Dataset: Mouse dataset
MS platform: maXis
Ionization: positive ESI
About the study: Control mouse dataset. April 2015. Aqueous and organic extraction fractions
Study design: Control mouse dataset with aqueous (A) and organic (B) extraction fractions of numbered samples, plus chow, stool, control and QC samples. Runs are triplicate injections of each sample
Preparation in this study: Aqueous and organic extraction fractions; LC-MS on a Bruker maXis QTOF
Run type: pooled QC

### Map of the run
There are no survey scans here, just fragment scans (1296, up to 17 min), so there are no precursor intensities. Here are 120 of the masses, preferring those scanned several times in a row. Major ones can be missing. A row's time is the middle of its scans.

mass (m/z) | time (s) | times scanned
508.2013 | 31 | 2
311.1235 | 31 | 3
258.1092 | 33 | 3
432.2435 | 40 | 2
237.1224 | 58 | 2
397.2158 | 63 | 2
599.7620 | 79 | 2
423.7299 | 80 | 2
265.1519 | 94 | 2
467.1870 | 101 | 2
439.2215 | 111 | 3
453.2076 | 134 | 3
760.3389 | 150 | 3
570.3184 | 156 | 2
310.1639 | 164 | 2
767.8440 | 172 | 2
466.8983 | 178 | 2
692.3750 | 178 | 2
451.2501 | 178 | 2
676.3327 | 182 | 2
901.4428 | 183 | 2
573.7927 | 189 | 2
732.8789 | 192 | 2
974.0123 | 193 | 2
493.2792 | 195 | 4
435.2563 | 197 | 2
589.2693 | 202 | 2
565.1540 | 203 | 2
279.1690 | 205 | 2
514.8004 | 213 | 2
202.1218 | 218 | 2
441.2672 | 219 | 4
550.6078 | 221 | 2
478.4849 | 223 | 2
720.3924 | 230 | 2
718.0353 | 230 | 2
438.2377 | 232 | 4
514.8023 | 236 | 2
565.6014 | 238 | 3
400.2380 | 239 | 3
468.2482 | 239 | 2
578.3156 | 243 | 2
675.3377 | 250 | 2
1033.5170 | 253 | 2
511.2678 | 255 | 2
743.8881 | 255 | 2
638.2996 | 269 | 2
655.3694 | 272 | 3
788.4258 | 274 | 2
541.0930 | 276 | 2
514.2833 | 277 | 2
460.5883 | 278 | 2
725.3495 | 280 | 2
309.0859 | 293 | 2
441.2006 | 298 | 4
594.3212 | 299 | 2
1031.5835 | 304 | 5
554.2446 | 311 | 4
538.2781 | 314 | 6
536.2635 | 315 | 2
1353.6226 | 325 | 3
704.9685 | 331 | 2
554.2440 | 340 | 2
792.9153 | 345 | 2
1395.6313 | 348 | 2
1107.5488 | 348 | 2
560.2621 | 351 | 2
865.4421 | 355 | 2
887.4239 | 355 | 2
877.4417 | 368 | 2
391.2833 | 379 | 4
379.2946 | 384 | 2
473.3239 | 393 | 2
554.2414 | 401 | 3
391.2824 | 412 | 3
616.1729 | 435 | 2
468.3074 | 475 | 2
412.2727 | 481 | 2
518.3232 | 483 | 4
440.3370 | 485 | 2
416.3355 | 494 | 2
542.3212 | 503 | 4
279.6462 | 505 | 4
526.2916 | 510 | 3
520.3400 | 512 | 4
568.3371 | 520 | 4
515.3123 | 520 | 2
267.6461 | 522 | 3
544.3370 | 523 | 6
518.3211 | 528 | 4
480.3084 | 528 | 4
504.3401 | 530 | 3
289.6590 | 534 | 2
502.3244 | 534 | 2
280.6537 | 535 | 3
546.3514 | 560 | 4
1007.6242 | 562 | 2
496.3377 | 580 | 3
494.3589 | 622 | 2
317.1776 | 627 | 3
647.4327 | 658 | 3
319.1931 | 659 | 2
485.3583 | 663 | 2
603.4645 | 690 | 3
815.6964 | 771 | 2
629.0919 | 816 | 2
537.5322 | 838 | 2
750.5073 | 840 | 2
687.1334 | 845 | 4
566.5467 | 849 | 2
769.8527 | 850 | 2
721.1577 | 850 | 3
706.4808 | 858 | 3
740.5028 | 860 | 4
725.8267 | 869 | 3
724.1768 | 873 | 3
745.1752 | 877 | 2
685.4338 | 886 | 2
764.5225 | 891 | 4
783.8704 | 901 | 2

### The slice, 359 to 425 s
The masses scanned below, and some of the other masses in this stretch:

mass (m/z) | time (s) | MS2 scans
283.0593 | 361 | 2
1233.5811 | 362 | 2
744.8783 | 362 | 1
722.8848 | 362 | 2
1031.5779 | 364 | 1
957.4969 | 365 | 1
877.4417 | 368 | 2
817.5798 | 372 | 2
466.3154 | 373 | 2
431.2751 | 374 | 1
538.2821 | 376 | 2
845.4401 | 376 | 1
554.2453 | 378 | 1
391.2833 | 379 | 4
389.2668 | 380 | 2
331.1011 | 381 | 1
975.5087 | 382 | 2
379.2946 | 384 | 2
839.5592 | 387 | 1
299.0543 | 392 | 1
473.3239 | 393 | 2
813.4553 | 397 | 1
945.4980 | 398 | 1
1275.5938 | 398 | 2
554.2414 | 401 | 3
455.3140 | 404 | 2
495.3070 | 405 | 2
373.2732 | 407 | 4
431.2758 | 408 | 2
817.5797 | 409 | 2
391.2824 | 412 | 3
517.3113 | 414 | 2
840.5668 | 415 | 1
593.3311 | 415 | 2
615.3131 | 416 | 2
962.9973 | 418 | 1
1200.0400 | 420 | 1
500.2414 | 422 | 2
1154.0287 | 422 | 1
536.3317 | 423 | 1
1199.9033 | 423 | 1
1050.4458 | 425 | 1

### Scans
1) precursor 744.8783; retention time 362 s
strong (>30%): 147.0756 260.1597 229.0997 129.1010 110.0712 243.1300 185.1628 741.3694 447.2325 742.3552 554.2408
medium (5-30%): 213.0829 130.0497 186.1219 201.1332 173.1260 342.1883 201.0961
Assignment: Small ions: 147.0756 C5H11N2O3+, 130.0497 C5H8NO3+. No formula scored well. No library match.

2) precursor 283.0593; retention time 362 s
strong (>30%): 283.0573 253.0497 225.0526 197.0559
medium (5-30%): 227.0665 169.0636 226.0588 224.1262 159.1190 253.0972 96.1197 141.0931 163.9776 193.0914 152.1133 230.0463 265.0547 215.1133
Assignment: [M+H]+ of C16H10O5; probably Pseudobaptigenin, O=c1c(-c2ccc3c(c2)OCO3)coc2cc(O)ccc12 or a near isomer. Much of the strong signal is not assigned to this ion.

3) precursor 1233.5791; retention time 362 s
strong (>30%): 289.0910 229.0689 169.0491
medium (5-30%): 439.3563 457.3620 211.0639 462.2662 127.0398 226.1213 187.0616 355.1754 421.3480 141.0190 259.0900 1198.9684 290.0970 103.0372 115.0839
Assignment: Likely formula C59H92O27 ([M+H]+, ion C59H93O27+). This scan alone may not settle the call.
Structure candidates for C59H92O27 [M+H]+, most likely first:
0.09 CC(=O)OCC1OC(OC2C(O)COC(OC3C(O)C(C)(C)CC4C5=CCC6C7(C)CCC(OC8OC(C(=O)O)C(O)C(O)C8OC8OC(CO)C(O)C(O)C8O)C(C)(CO)C7CCC6(C)C5(C)CCC43C)C2O)C(O)C(OC(C)=O)C1OC(C)=O (in silico)
0.04 CC(=O)OCC1OC(OC2C(O)COC(OC3C(O)C(C)(C)CC4C5=CCC6C7(C)CCC(OC8OC(C(=O)O)C(O)C(O)C8OC8OC(CO)C(O)C(O)C8O)C(C)(CO)C7CCC6(C)C5(C)CCC43C)C2O)C(OC(C)=O)C(OC(C)=O)C1O (in silico)
0.87 other
Peak assignments:
169.0491: C8H9O4+
229.0689: C10H13O6+
289.0910: C12H17O8+
355.1754: C18H27O7+
439.3563: C30H47O2+

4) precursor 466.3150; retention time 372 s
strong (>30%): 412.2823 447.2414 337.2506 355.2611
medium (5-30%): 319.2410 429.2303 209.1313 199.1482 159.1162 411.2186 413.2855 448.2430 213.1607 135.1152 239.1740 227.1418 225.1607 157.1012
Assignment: [M+H]+ of C26H43NO6, probably glycocholic acid, CC(CCC(=O)NCC(=O)O)C1CCC2C3C(O)CC4CC(O)CCC4(C)C3CC(O)C12C.
Structure candidates for C26H43NO6 [M+H]+, most likely first:
0.83 glycocholic acid, CC(CCC(=O)NCC(=O)O)C1CCC2C3C(O)CC4CC(O)CCC4(C)C3CC(O)C12C
0.17 other
Peak assignments:
135.1152: C10H15+
157.1012: C12H13+
159.1162: C12H15+
199.1482: C15H19+
209.1313: C16H17+
227.1418: C16H19O+
319.2410: C24H31+
337.2506: C24H33O+
355.2611: C24H35O2+
412.2823: C26H38NO3+ loss of 3 H2O

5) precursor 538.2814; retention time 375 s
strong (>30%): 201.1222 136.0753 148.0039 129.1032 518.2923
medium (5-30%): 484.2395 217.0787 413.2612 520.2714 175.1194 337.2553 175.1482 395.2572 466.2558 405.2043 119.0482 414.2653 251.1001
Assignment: The ion is C26H45NNaO7S+. Class: Steroids and steroid derivatives. This scan alone may not settle the call.
Peak assignments:
119.0482: C8H7O+
136.0753: C8H10NO+
148.0039: C2H7NNaO3S+
175.1482: C13H19+
395.2572: C21H40NaO3S+
520.2714: C26H43NNaO6S+ loss of H2O

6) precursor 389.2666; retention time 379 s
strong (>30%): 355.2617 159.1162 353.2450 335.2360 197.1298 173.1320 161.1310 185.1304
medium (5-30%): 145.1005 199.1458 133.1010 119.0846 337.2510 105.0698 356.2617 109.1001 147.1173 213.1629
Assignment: The ion is C24H37O4+.
Peak assignments:
105.0698: C8H9+
109.1001: C8H13+
119.0846: C9H11+
133.1010: C10H13+
145.1005: C11H13+
147.1173: C11H15+
159.1162: C12H15+
161.1310: C12H17+
173.1320: C13H17+
213.1629: C16H21+
335.2360: C24H31O+ loss of 3 H2O
353.2450: C24H33O2+ loss of 2 H2O

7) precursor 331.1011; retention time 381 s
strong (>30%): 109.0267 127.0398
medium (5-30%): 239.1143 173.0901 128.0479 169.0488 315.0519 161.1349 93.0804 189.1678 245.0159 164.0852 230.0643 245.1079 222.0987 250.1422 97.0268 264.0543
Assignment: Tentative composition C14H19O9+. This scan alone may not settle the call. Much of the strong signal is not assigned to this ion.

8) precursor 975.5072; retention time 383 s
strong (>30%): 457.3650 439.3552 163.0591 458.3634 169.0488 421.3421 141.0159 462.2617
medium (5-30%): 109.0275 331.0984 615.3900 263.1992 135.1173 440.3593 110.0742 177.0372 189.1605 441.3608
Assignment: Small ions: 135.1173 C10H15+. No formula scored well. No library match.

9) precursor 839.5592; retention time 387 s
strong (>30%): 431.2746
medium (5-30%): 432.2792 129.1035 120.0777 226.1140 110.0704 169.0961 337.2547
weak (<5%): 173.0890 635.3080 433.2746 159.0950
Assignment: Small ions: 110.0704 C5H8N3+. No formula scored well. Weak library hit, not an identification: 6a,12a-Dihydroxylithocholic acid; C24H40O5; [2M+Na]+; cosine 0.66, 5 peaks.

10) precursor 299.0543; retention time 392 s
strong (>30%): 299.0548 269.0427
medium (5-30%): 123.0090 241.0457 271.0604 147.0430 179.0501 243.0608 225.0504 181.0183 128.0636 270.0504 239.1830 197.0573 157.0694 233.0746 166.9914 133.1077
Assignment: The ion is C16H11O6+.

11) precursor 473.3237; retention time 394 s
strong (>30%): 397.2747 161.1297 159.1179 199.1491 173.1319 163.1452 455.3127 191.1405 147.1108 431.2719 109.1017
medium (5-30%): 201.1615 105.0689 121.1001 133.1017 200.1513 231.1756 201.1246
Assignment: The ion is C29H45O5+. This scan alone may not settle the call.

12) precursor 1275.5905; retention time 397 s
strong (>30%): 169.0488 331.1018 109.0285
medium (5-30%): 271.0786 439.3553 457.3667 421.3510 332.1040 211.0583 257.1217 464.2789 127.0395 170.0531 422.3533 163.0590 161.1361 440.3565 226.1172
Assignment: [M+H]+ of C61H94O28; probably Soyasaponin Af, CC(=O)OCC1OC(OC2C(O)COC(OC3C(O)C(C)(C)CC4C5=CCC6C7(C)CCC(OC8OC(C(=O)O)C(O)C(O)C8OC8OC(CO)C(O)C(O)C8O)C(C)(CO)C7CCC6(C)C5(C)CCC43C)C2O)C(OC(C)=O)C(OC(C)=O)C1OC(C)=O or a near isomer.
Peak assignments:
109.0285: C6H5O2+
127.0395: C6H7O3+
163.0590: C6H11O5+
169.0488: C8H9O4+
211.0583: C10H11O5+
257.1217: C9H21O8+
271.0786: C12H15O7+
331.1018: C14H19O9+
421.3510: C23H49O6+
439.3553: C30H47O2+
457.3667: C30H49O3+

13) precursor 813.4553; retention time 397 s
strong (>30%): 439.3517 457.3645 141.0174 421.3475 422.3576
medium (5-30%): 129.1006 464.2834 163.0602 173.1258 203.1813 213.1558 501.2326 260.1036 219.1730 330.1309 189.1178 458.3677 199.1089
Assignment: No formula scored well. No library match.

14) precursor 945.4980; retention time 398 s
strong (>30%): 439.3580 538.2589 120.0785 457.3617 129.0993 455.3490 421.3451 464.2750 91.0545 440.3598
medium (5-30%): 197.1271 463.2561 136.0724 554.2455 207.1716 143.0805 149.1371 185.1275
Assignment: Tentative composition C47H77O19+.

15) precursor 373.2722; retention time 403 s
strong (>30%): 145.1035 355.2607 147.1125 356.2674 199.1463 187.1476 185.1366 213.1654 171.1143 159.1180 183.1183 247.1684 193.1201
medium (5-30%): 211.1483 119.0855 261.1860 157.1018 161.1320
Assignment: The ion is C24H37O3+.

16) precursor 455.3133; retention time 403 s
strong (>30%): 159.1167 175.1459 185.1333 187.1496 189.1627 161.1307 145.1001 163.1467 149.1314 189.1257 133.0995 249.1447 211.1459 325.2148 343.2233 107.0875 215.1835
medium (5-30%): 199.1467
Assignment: The ion is C29H43O4+.

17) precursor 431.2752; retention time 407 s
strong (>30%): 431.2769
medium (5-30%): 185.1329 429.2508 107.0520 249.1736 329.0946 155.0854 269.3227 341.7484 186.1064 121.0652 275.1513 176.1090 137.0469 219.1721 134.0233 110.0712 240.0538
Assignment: The ion is C24H40NaO5+. This scan alone may not settle the call.

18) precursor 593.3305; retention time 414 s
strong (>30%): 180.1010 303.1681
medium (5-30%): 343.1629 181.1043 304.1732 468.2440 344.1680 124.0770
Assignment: [M+H]+ of C33H44N4O6; best candidate, uncertain: Urobilinogen, CCC1=C(C)C(Cc2[nH]c(Cc3[nH]c(CC4NC(=O)C(C)=C4CC)c(C)c3CCC(=O)O)c(CCC(=O)O)c2C)NC1=O.
Structure candidates for C33H44N4O6 [M+H]+, most likely first:
0.63 Urobilinogen, CCC1=C(C)C(Cc2[nH]c(Cc3[nH]c(CC4NC(=O)C(C)=C4CC)c(C)c3CCC(=O)O)c(CCC(=O)O)c2C)NC1=O
0.06 CCC1=C(C)C(Cc2[nH]c(Cc3[nH]c(CC4NC(=O)C(CC)=C4C)c(C)c3CCC(=O)O)c(CCC(=O)O)c2C)NC1=O
0.31 other
Peak assignments:
180.1010: C10H14NO2+
303.1681: C17H23N2O3+
343.1629: C19H23N2O4+
344.1680: C14H24N4O6+•

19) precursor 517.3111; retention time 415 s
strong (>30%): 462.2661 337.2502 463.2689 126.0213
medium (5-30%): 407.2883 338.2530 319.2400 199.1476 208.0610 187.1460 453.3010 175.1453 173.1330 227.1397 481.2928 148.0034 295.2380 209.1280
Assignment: Tentative composition C30H45O7+. This scan alone may not settle the call. Much of the strong signal is not assigned to this ion.

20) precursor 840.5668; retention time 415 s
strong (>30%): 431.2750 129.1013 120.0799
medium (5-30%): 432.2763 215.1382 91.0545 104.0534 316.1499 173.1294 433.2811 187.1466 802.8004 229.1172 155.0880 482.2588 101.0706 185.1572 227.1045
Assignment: Small ions: 120.0799 C8H10N+, 101.0706 C4H9N2O+, 91.0545 C7H7+. No formula scored well. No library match.

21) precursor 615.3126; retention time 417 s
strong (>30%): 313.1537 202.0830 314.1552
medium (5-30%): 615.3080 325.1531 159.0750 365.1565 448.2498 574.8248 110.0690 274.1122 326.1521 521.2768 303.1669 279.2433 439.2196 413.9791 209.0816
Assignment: Appears at about the same time as scan 18, and the two masses fit one molecule, C33H44N4O6, as [M+H]+ there and [M+Na]+ here. The ion is then C33H44N4NaO6+.
Structure candidates for C33H44N4O6 [M+Na]+, most likely first:
0.47 Urobilinogen, CCC1=C(C)C(Cc2[nH]c(Cc3[nH]c(CC4NC(=O)C(C)=C4CC)c(C)c3CCC(=O)O)c(CCC(=O)O)c2C)NC1=O
0.03 CCC1=C(C)C(Cc2[nH]c(Cc3[nH]c(CC4NC(=O)C(CC)=C4C)c(C)c3CCC(=O)O)c(CCC(=O)O)c2C)NC1=O
0.03 CCC1=C(C)C(Cc2[nH]c(Cc3[nH]c(C=C4NC(=O)C(C)C4CC)c(C)c3CCC(=O)O)c(CCC(=O)O)c2C)NC1=O
0.47 other
Peak assignments:
110.0690: C3H9N3Na+
159.0750: C6H11N2O3+
202.0830: C10H13NNaO2+
279.2433: C17H31N2O+
365.1565: C18H22N4NaO3+
615.3080: C33H44N4NaO6+ precursor

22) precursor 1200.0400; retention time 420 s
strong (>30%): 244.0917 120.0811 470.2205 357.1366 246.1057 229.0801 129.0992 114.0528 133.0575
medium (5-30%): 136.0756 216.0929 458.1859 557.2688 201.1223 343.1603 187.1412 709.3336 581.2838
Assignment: Small ions: 136.0756 C8H10NO+, 120.0811 C8H10N+. No formula scored well. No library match.

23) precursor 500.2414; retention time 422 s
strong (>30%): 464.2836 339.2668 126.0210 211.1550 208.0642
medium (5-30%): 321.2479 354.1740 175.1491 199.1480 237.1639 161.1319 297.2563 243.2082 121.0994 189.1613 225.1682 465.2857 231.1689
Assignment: Tentative composition C24H39NO8P+. May be an in-source fragment.

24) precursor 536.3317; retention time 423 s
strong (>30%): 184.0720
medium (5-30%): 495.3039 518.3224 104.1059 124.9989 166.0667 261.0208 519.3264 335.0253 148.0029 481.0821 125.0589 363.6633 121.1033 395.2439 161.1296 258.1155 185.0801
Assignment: Tentatively the lipid PC 18:1 (C26H50NO8P, [M+H]+).
Peak assignments:
104.1059: C5H14NO+
124.9989: C2H6O4P+
125.0589: C7H9O2+
184.0720: C5H15NO4P+
185.0801: C9H13O4+
495.3039: C24H48O8P+ loss of C2H3N
518.3224: C26H49NO7P+ loss of H2O

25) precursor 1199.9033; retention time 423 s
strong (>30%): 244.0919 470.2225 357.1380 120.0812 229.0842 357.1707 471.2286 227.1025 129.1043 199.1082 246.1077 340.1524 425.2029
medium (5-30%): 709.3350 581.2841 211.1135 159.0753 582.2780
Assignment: Small ions: 159.0753 C6H11N2O3+, 120.0812 C8H10N+. No formula scored well. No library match.

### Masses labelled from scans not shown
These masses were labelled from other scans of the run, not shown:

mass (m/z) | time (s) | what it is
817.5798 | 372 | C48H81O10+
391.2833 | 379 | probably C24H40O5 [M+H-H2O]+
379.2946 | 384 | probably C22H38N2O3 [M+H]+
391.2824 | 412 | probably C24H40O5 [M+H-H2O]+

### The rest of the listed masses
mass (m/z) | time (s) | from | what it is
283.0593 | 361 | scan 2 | likely Pseudobaptigenin or an isomer, C16H10O5 [M+H]+ (the spectrum may be mixed)
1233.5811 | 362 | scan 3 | probably C59H92O27 [M+H]+
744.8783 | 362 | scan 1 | not assigned
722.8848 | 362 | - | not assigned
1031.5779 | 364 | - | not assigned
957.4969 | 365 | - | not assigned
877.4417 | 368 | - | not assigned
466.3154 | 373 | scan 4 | likely glycocholic acid, C26H43NO6 [M+H]+
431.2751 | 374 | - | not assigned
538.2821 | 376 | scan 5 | probably C26H45NNaO7S+
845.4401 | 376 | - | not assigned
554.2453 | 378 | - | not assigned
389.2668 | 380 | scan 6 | C24H37O4+
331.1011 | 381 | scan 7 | tentatively C14H19O9+ (the spectrum may be mixed)
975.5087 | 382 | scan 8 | not assigned
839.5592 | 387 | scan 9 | not assigned
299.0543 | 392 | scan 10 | probably C16H11O6+
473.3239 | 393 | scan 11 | probably C29H45O5+
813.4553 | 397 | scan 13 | not assigned
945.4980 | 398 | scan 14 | tentatively C47H77O19+
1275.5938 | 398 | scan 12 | likely Soyasaponin Af or an isomer, C61H94O28 [M+H]+
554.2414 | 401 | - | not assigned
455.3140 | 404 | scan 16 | probably C29H43O4+
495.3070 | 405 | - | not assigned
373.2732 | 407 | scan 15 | probably C24H37O3+
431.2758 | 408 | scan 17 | probably C24H40NaO5+
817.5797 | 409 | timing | probably [2M+H]+ of the molecule that gives 391.2824 (C24H40O5)
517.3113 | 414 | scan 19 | tentatively C30H45O7+ (the spectrum may be mixed)
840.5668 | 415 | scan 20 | not assigned
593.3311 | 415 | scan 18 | tentatively Urobilinogen, C33H44N4O6 [M+H]+
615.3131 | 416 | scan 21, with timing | probably [M+Na]+ of the molecule that gives 593.3311 (tentatively Urobilinogen)
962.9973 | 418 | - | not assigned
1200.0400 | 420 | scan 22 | not assigned
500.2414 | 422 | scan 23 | tentatively C24H39NO8P+
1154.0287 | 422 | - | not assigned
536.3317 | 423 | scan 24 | tentatively PC 18:1, C26H50NO8P [M+H]+
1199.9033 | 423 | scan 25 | not assigned
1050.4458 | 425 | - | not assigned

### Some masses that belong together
- At 412 s, 2 masses probably come from one molecule, C24H40O5: 391.2824 [M+H-H2O]+ and 817.5797 [2M+H]+.
- At 415 s, 2 masses probably come from one molecule, tentatively Urobilinogen (C33H44N4O6): 593.3311 [M+H]+ and 615.3131 [M+Na]+.